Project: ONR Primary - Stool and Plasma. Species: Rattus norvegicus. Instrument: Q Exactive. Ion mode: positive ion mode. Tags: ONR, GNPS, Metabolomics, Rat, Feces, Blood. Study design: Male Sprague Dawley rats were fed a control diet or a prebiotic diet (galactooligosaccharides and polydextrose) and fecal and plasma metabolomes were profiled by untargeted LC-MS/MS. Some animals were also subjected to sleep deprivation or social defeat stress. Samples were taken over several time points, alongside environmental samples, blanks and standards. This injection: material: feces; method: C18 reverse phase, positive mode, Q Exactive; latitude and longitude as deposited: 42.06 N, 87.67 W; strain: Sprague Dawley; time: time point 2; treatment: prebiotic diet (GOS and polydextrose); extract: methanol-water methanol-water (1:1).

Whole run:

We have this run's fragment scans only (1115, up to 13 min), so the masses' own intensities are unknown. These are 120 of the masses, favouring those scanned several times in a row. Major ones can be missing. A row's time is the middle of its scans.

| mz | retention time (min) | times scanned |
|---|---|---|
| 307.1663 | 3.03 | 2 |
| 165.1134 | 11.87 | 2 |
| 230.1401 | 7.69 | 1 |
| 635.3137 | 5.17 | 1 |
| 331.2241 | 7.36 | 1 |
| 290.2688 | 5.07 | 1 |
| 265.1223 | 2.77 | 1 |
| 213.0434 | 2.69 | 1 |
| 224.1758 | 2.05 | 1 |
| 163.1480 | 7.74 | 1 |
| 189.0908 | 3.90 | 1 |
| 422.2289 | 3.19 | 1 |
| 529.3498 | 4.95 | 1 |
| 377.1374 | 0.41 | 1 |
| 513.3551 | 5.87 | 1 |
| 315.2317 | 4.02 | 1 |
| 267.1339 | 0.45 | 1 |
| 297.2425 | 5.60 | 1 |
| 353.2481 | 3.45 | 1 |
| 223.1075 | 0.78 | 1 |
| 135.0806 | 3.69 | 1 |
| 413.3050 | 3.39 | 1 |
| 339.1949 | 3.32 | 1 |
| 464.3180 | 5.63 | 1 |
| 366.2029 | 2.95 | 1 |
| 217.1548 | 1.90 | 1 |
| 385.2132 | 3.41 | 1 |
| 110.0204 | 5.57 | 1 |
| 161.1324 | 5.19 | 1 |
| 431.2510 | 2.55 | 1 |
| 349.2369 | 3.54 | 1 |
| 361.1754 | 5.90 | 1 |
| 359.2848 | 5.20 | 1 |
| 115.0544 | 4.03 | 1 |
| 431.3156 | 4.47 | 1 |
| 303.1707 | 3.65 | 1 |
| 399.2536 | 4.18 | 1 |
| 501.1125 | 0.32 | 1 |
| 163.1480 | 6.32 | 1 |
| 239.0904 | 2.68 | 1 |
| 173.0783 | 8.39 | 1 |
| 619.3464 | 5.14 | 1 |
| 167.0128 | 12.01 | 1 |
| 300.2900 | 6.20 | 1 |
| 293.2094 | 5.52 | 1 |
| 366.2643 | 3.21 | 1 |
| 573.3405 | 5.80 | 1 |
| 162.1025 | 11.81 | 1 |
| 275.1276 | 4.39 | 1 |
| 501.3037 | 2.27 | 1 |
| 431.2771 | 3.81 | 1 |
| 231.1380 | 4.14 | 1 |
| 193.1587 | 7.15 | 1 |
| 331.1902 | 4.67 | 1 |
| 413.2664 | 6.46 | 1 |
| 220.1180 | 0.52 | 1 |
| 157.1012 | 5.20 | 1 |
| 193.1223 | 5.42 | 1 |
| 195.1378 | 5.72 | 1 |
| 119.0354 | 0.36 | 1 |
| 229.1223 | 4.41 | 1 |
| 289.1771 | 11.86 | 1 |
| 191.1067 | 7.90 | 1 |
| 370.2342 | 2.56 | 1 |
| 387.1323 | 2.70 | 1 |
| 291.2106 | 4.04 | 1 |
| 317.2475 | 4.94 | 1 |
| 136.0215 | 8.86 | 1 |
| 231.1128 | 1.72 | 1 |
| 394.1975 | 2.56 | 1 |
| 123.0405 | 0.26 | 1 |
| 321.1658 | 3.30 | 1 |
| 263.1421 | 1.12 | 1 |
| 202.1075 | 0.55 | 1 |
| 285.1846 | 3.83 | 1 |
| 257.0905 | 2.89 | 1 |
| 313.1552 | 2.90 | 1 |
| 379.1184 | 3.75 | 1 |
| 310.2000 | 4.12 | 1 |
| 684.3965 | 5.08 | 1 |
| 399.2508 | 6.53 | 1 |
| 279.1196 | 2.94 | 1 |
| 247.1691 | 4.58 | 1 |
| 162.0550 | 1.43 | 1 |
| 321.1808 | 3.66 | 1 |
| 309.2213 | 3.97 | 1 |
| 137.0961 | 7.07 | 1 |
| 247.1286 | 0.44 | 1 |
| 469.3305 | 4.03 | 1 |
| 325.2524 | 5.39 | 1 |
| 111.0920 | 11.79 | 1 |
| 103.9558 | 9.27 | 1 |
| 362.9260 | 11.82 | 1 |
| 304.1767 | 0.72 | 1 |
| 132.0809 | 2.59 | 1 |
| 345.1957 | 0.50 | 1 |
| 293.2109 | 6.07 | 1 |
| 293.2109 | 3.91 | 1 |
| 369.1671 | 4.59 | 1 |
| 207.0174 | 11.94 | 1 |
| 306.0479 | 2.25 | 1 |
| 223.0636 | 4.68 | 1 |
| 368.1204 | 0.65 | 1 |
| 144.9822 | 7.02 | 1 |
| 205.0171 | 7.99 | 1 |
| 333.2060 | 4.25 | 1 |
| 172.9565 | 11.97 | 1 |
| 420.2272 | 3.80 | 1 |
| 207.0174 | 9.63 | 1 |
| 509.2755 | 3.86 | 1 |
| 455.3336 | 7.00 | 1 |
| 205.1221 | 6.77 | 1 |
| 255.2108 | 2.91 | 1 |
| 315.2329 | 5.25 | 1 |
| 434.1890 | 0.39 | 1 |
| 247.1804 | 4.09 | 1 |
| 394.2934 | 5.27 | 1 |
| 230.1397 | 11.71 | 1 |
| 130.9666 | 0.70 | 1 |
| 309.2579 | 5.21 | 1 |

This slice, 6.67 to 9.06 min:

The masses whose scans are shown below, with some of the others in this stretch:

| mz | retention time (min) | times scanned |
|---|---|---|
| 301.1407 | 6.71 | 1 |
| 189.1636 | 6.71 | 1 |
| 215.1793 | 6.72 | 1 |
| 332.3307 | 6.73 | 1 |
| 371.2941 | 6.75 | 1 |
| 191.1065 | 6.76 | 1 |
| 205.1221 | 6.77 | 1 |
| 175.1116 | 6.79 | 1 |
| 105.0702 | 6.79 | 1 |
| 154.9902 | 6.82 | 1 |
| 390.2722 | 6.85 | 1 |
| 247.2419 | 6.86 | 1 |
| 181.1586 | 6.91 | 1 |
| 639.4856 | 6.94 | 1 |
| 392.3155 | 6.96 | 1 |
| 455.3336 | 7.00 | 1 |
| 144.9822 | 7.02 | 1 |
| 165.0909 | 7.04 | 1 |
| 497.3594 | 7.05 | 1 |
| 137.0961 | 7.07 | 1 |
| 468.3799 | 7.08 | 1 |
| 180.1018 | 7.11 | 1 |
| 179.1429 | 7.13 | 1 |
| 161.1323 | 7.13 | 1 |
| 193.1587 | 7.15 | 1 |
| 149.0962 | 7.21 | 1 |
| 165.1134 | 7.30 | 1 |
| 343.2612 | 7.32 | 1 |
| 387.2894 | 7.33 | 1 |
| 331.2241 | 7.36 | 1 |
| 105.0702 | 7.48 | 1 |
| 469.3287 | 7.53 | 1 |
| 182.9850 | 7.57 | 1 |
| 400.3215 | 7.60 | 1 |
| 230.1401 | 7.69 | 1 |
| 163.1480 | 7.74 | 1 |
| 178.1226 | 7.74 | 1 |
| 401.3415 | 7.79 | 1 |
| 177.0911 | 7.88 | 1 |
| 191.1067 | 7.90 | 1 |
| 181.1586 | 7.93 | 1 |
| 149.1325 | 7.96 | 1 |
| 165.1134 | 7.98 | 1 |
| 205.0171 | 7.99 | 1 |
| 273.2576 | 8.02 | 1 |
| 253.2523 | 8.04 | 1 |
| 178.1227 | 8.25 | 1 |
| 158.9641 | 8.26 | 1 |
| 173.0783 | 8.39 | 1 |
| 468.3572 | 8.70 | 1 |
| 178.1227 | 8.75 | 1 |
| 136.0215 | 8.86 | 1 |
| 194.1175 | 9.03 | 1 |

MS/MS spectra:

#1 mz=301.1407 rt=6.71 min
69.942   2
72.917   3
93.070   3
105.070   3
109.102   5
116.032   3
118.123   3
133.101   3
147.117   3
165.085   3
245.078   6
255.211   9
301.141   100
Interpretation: Best ion formula, uncertain: C16H22NaO4+. Estimated probability 0.76.
Annotated peaks: 93.070 C7H9+; 105.070 C8H9+ (C8H13NaO4 lost); 109.102 C8H13+ (C8H9NaO4 lost); 133.101 C10H13+ (C6H9NaO4 lost); 147.117 C11H15+ (C5H7NaO4 lost); 245.078 C12H14NaO4+ (C4H8 lost); 301.141 C16H22NaO4+ (precursor)

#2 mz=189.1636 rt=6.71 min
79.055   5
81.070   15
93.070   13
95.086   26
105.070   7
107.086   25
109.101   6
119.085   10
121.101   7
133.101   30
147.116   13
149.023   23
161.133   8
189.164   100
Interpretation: Ion formula C14H21+; adduct and structure open. Estimated probability 1.00.
Annotated peaks: 79.055 C6H7+ (C8H14 lost); 81.070 C6H9+ (C8H12 lost); 93.070 C7H9+ (C7H12 lost); 95.086 C7H11+ (C7H10 lost); 105.070 C8H9+ (C6H12 lost); 107.086 C8H11+ (C6H10 lost); 109.101 C8H13+ (C6H8 lost); 119.085 C9H11+ (C5H10 lost); 121.101 C9H13+ (C5H8 lost); 133.101 C10H13+ (C4H8 lost); 147.116 C11H15+ (C3H6 lost); 161.133 C12H17+ (C2H4 lost); 189.164 C14H21+ (precursor)

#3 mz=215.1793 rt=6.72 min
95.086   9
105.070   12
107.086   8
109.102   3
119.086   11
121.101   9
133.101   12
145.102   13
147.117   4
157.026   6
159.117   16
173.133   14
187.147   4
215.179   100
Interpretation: Ion formula C16H23+; adduct and structure open. Estimated probability 1.00.
Annotated peaks: 95.086 C7H11+ (C9H12 lost); 105.070 C8H9+ (C8H14 lost); 107.086 C8H11+ (C8H12 lost); 109.102 C8H13+ (C8H10 lost); 119.086 C9H11+ (C7H12 lost); 121.101 C9H13+ (C7H10 lost); 133.101 C10H13+ (C6H10 lost); 145.102 C11H13+ (C5H10 lost); 147.117 C11H15+ (C5H8 lost); 159.117 C12H15+ (C4H8 lost); 173.133 C13H17+ (C3H6 lost); 215.179 C16H23+ (precursor)

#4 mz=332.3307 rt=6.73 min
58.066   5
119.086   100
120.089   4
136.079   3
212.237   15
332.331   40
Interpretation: [M]+ of C23H42N; probably dodecyl-[(4-ethylphenyl)methyl]-dimethylazanium, CCCCCCCCCCCC[N+](C)(C)Cc1ccc(CC)cc1 or a near isomer. Estimated probability 0.72. Likely class: Benzene and substituted derivatives.
Annotated peaks: 58.066 C3H8N+; 119.086 C9H11+; 212.237 C14H30N+ (C9H12 lost); 332.331 C23H42N+ (precursor)

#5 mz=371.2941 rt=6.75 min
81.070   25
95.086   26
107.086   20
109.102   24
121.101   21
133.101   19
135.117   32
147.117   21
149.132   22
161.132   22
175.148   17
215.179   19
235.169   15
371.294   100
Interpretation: [M+H-2H2O]+ of C25H42O4; probably Methyl Deoxycholate, COC(=O)CCC(C)C1CCC2C3CCC4CC(O)CCC4(C)C3CC(O)C12C or a near isomer. Estimated probability 0.84. Likely class: Steroids and steroid derivatives.
Ranked candidates: Methyl Deoxycholate, COC(=O)CCC(C)C1CCC2C3CCC4CC(O)CCC4(C)C3CC(O)C12C as [M+H-2H2O]+: 0.24; COC(=O)CCC(C)C1CCC2C3C(O)CC4CC(O)CCC4(C)C3CCC12C as [M+H-2H2O]+: 0.06; COC(=O)CCC(C)C1CCC2C3CCC4C=CCCC4(C)C3CC(O)C12C as [M+H-H2O]+: 0.05; COC(=O)CCC(C)C1CCC2C3CCC4CC(O)CCC4(C)C3C(O)CC12C as [M+H-2H2O]+: 0.05; CC(CCC(=O)O)C1(C)CCC2C3C(O)CC4CC(O)CCC4(C)C3CCC21C as [M+H-2H2O]+: 0.03; other: 0.57
Annotated peaks: 81.070 C6H9+; 95.086 C7H11+; 107.086 C8H11+; 109.102 C8H13+; 121.101 C9H13+; 133.101 C10H13+; 135.117 C10H15+; 147.117 C11H15+; 149.132 C11H17+; 161.132 C12H17+; 175.148 C13H19+ (C12H20O2 lost); 215.179 C16H23+ (C9H16O2 lost); 235.169 C15H23O2+ (C10H16 lost); 371.294 C25H39O2+ (precursor)

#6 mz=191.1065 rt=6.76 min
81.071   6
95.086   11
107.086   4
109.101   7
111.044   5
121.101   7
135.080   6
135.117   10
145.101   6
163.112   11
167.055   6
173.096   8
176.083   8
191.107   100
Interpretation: Ion formula C12H15O2+; adduct and structure open. Estimated probability 1.00.
Annotated peaks: 81.071 C6H9+ (C6H6O2 lost); 95.086 C7H11+ (C5H4O2 lost); 107.086 C8H11+ (C4H4O2 lost); 109.101 C8H13+ (C4H2O2 lost); 111.044 C6H7O2+ (C6H8 lost); 121.101 C9H13+ (C3H2O2 lost); 135.080 C9H11O+ (C3H4O lost); 135.117 C10H15+ (C2O2 lost); 145.101 C11H13+ (CH2O2 lost); 163.112 C11H15O+ (CO lost); 173.096 C12H13O+ (H2O lost); 176.083 C11H12O2+•; 191.107 C12H15O2+ (precursor)

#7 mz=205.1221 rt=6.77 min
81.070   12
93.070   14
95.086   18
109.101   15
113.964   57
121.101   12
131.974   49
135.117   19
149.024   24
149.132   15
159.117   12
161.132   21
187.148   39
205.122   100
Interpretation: Best ion formula, uncertain: C13H17O2+. Estimated probability 0.76.
Annotated peaks: 81.070 C6H9+ (C7H8O2 lost); 93.070 C7H9+ (C6H8O2 lost); 95.086 C7H11+ (C6H6O2 lost); 109.101 C8H13+ (C5H4O2 lost); 121.101 C9H13+ (C4H4O2 lost); 135.117 C10H15+ (C3H2O2 lost); 149.132 C11H17+ (C2O2 lost); 159.117 C12H15+ (CH2O2 lost); 161.132 C12H17+ (CO2 lost); 205.122 C13H17O2+ (precursor)

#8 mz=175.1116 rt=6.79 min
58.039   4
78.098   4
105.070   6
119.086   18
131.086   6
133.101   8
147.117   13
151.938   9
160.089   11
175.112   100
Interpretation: Ion formula C12H15O+; adduct and structure open. Estimated probability 1.00.
Annotated peaks: 105.070 C8H9+ (C4H6O lost); 119.086 C9H11+ (C3H4O lost); 131.086 C10H11+ (C2H4O lost); 133.101 C10H13+ (C2H2O lost); 147.117 C11H15+ (CO lost); 160.089 C11H12O+•; 175.112 C12H15O+ (precursor)

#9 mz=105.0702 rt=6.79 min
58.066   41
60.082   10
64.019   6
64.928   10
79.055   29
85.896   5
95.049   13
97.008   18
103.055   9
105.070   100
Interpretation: Ion formula C8H9+; adduct and structure open. A better scan would help confirm this.

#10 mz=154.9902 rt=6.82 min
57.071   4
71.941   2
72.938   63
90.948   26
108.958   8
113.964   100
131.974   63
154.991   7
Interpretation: Reads as inorganic or metal-containing ion. Estimated probability 0.80.

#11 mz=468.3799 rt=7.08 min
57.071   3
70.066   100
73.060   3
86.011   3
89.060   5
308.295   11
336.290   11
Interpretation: Ion formula C26H50N3O4+; adduct and structure open. Estimated probability 0.93.
Annotated peaks: 70.066 C4H8N+; 308.295 C20H38NO+ (C6H12N2O3 lost); 336.290 C21H38NO2+ (C5H12N2O2 lost)

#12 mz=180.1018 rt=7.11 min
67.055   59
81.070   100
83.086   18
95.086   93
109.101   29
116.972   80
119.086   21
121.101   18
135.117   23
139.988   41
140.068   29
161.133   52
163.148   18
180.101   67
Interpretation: Ion formula C10H14NO2+; adduct and structure open. Estimated probability 0.96.
Annotated peaks: 67.055 C5H7+ (C5H7NO2 lost); 81.070 C6H9+ (C4H5NO2 lost); 83.086 C6H11+ (C4H3NO2 lost); 95.086 C7H11+ (C3H3NO2 lost); 109.101 C8H13+ (C2HNO2 lost); 119.086 C9H11+ (CH3NO2 lost); 121.101 C9H13+ (CHNO2 lost); 180.101 C10H14NO2+ (precursor)

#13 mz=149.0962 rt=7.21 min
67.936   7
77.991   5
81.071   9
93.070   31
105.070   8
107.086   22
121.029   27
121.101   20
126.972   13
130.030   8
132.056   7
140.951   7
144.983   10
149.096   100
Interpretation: Ion formula C10H13O+; adduct and structure open. Estimated probability 1.00.
Annotated peaks: 81.071 C6H9+ (C4H4O lost); 93.070 C7H9+ (C3H4O lost); 105.070 C8H9+ (C2H4O lost); 107.086 C8H11+ (C2H2O lost); 121.101 C9H13+ (CO lost); 149.096 C10H13O+ (precursor)

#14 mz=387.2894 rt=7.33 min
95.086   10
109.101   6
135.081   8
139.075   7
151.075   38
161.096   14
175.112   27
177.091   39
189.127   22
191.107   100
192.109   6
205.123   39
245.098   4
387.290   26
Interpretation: Best ion formula, uncertain: C25H39O3+. Estimated probability 0.89.
Annotated peaks: 95.086 C7H11+; 109.101 C8H13+; 135.081 C9H11O+; 139.075 C8H11O2+; 151.075 C9H11O2+; 161.096 C11H13O+; 175.112 C12H15O+; 177.091 C11H13O2+; 189.127 C13H17O+ (C12H22O2 lost); 191.107 C12H15O2+ (C13H24O lost); 205.123 C13H17O2+ (C12H22O lost); 387.290 C25H39O3+ (precursor)

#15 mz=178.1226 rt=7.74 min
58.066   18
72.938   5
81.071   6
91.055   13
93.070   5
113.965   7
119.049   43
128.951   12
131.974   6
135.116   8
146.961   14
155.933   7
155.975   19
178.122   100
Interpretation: Ion formula C11H16NO+; adduct and structure open. Estimated probability 1.00.
Ranked candidates for C11H16NO [M]+: (2-formylphenyl)methyl-trimethylazanium, C[N+](C)(C)Cc1ccccc1C=O: 0.28; trimethyl(phenacyl)azanium, C[N+](C)(C)CC(=O)c1ccccc1: 0.17; (3-formylphenyl)methyl-trimethylazanium, C[N+](C)(C)Cc1cccc(C=O)c1: 0.11; (4-formylphenyl)methyl-trimethylazanium, C[N+](C)(C)Cc1ccc(C=O)cc1: 0.07; other: 0.37
Annotated peaks: 58.066 C3H8N+ (C8H8O lost); 81.071 C6H9+ (C5H7NO lost); 91.055 C7H7+ (C4H9NO lost); 93.070 C7H9+ (C4H7NO lost); 119.049 C8H7O+ (C3H9N lost); 135.116 C10H15+ (HNCO lost); 178.122 C11H16NO+ (precursor)

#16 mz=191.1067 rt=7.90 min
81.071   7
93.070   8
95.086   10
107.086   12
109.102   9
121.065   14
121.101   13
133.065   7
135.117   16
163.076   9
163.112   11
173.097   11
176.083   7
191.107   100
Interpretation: Ion formula C12H15O2+; adduct and structure open. Estimated probability 1.00.
Annotated peaks: 81.071 C6H9+ (C6H6O2 lost); 93.070 C7H9+ (C5H6O2 lost); 95.086 C7H11+ (C5H4O2 lost); 107.086 C8H11+ (C4H4O2 lost); 109.102 C8H13+ (C4H2O2 lost); 121.065 C8H9O+ (C4H6O lost); 121.101 C9H13+ (C3H2O2 lost); 133.065 C9H9O+ (C3H6O lost); 135.117 C10H15+ (C2O2 lost); 163.076 C10H11O2+ (C2H4 lost); 163.112 C11H15O+ (CO lost); 173.097 C12H13O+ (H2O lost); 176.083 C11H12O2+•; 191.107 C12H15O2+ (precursor)

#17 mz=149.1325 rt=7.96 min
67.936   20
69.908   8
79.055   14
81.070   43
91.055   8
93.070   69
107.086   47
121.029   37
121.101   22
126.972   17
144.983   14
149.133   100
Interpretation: Ion formula C11H17+; adduct and structure open. Estimated probability 1.00.
Annotated peaks: 79.055 C6H7+ (C5H10 lost); 81.070 C6H9+ (C5H8 lost); 91.055 C7H7+ (C4H10 lost); 93.070 C7H9+ (C4H8 lost); 107.086 C8H11+ (C3H6 lost); 121.101 C9H13+ (C2H4 lost); 149.133 C11H17+ (precursor)

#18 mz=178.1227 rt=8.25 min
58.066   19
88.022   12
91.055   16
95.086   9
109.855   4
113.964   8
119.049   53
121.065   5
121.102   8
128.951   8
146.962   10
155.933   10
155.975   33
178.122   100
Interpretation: Ion formula C11H16NO+; adduct and structure open. Estimated probability 1.00.
Ranked candidates for C11H16NO [M]+: (2-formylphenyl)methyl-trimethylazanium, C[N+](C)(C)Cc1ccccc1C=O: 0.28; trimethyl(phenacyl)azanium, C[N+](C)(C)CC(=O)c1ccccc1: 0.17; (3-formylphenyl)methyl-trimethylazanium, C[N+](C)(C)Cc1cccc(C=O)c1: 0.11; (4-formylphenyl)methyl-trimethylazanium, C[N+](C)(C)Cc1ccc(C=O)cc1: 0.07; other: 0.37
Annotated peaks: 58.066 C3H8N+ (C8H8O lost); 91.055 C7H7+ (C4H9NO lost); 95.086 C7H11+ (C4H5NO lost); 119.049 C8H7O+ (C3H9N lost); 121.065 C8H9O+ (C3H7N lost); 121.102 C9H13+ (C2H3NO lost); 178.122 C11H16NO+ (precursor)

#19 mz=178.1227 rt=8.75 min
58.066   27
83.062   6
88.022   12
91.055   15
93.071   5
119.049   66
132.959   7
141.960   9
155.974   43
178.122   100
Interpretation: Ion formula C11H16NO+; adduct and structure open. Estimated probability 1.00.
Ranked candidates for C11H16NO [M]+: trimethyl(phenacyl)azanium, C[N+](C)(C)CC(=O)c1ccccc1: 0.23; (3-formylphenyl)methyl-trimethylazanium, C[N+](C)(C)Cc1cccc(C=O)c1: 0.18; (2-formylphenyl)methyl-trimethylazanium, C[N+](C)(C)Cc1ccccc1C=O: 0.17; (4-formylphenyl)methyl-trimethylazanium, C[N+](C)(C)Cc1ccc(C=O)cc1: 0.04; other: 0.38
Annotated peaks: 58.066 C3H8N+ (C8H8O lost); 91.055 C7H7+ (C4H9NO lost); 93.071 C7H9+ (C4H7NO lost); 119.049 C8H7O+ (C3H9N lost); 178.122 C11H16NO+ (precursor)

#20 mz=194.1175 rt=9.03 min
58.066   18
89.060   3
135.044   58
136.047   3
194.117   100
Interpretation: C11H16NO2+; most likely C11H15NO2 as [M+H]+. No structure assigned. Estimated probability 0.91.
Ranked candidates for C11H15NO2 [M+H]+: 1,3-Benzodioxolylbutanamine, CCC(N)Cc1ccc2c(c1)OCO2: 0.18; 3-[[ethyl(methyl)amino]methyl]benzoic acid, CCN(C)Cc1cccc(C(=O)O)c1: 0.04; CNC(C)Cc1cccc(C(=O)O)c1 (in silico): 0.03; other: 0.75
Annotated peaks: 58.066 C3H8N+ (C8H8O2 lost); 135.044 C8H7O2+ (C3H9N lost); 194.117 C11H16NO2+ (precursor)

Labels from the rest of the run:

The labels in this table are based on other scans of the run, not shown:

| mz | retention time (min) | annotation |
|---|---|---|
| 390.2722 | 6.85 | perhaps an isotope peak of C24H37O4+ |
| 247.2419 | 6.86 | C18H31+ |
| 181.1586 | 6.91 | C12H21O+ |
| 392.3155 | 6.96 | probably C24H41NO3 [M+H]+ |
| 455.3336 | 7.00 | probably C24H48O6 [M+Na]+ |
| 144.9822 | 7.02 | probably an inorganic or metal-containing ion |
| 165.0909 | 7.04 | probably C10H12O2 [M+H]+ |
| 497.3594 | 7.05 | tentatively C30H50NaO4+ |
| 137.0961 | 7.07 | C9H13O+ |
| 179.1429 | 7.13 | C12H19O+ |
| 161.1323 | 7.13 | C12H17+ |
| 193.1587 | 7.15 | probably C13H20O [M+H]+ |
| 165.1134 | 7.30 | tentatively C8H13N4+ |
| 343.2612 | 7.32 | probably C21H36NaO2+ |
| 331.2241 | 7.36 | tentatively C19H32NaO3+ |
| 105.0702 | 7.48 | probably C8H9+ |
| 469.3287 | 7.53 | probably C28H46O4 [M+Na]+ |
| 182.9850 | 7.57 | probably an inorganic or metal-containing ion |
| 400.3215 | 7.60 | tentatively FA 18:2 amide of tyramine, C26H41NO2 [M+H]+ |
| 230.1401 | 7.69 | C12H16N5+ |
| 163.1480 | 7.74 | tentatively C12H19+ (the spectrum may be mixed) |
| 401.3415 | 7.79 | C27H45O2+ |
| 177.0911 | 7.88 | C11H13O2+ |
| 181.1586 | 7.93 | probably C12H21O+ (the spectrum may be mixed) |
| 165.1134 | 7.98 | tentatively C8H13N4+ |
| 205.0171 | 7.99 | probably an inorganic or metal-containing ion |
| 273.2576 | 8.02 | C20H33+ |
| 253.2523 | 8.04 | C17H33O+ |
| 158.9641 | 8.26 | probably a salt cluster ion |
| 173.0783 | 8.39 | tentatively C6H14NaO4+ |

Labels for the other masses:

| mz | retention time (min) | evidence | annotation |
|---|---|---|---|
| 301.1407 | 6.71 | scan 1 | tentatively C16H22NaO4+ |
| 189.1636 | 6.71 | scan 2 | C14H21+ |
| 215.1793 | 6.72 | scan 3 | C16H23+ |
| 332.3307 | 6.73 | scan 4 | likely dodecyl-[(4-ethylphenyl)methyl]-dimethylazanium or an isomer, C23H42N [M]+, usually a lab contaminant |
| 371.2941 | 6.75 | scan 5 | likely Methyl Deoxycholate or an isomer, C25H42O4 [M+H-2H2O]+ |
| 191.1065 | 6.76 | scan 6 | C12H15O2+ |
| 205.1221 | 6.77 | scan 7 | tentatively C13H17O2+ |
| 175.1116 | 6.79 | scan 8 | C12H15O+ |
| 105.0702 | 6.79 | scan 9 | probably C8H9+ |
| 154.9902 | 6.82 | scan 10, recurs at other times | probably an inorganic or metal-containing ion (perhaps background, or a peak's tail) |
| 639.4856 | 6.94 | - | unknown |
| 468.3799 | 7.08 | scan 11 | C26H50N3O4+ |
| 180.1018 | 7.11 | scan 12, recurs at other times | C10H14NO2+ (perhaps background, or a peak's tail) |
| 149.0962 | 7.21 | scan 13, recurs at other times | C10H13O+ (perhaps background, or a peak's tail) |
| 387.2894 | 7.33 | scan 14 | tentatively C25H39O3+ |
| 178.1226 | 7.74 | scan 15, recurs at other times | C11H16NO+ (perhaps background, or a peak's tail) |
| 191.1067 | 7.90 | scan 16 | C12H15O2+ |
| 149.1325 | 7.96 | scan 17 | C11H17+ |
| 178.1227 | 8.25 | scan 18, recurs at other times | C11H16NO+ (perhaps background, or a peak's tail) |
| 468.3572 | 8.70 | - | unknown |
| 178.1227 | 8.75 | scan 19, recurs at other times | C11H16NO+ (perhaps background, or a peak's tail) |
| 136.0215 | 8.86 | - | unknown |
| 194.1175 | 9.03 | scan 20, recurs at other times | probably C11H15NO2 [M+H]+ (perhaps background, or a peak's tail) |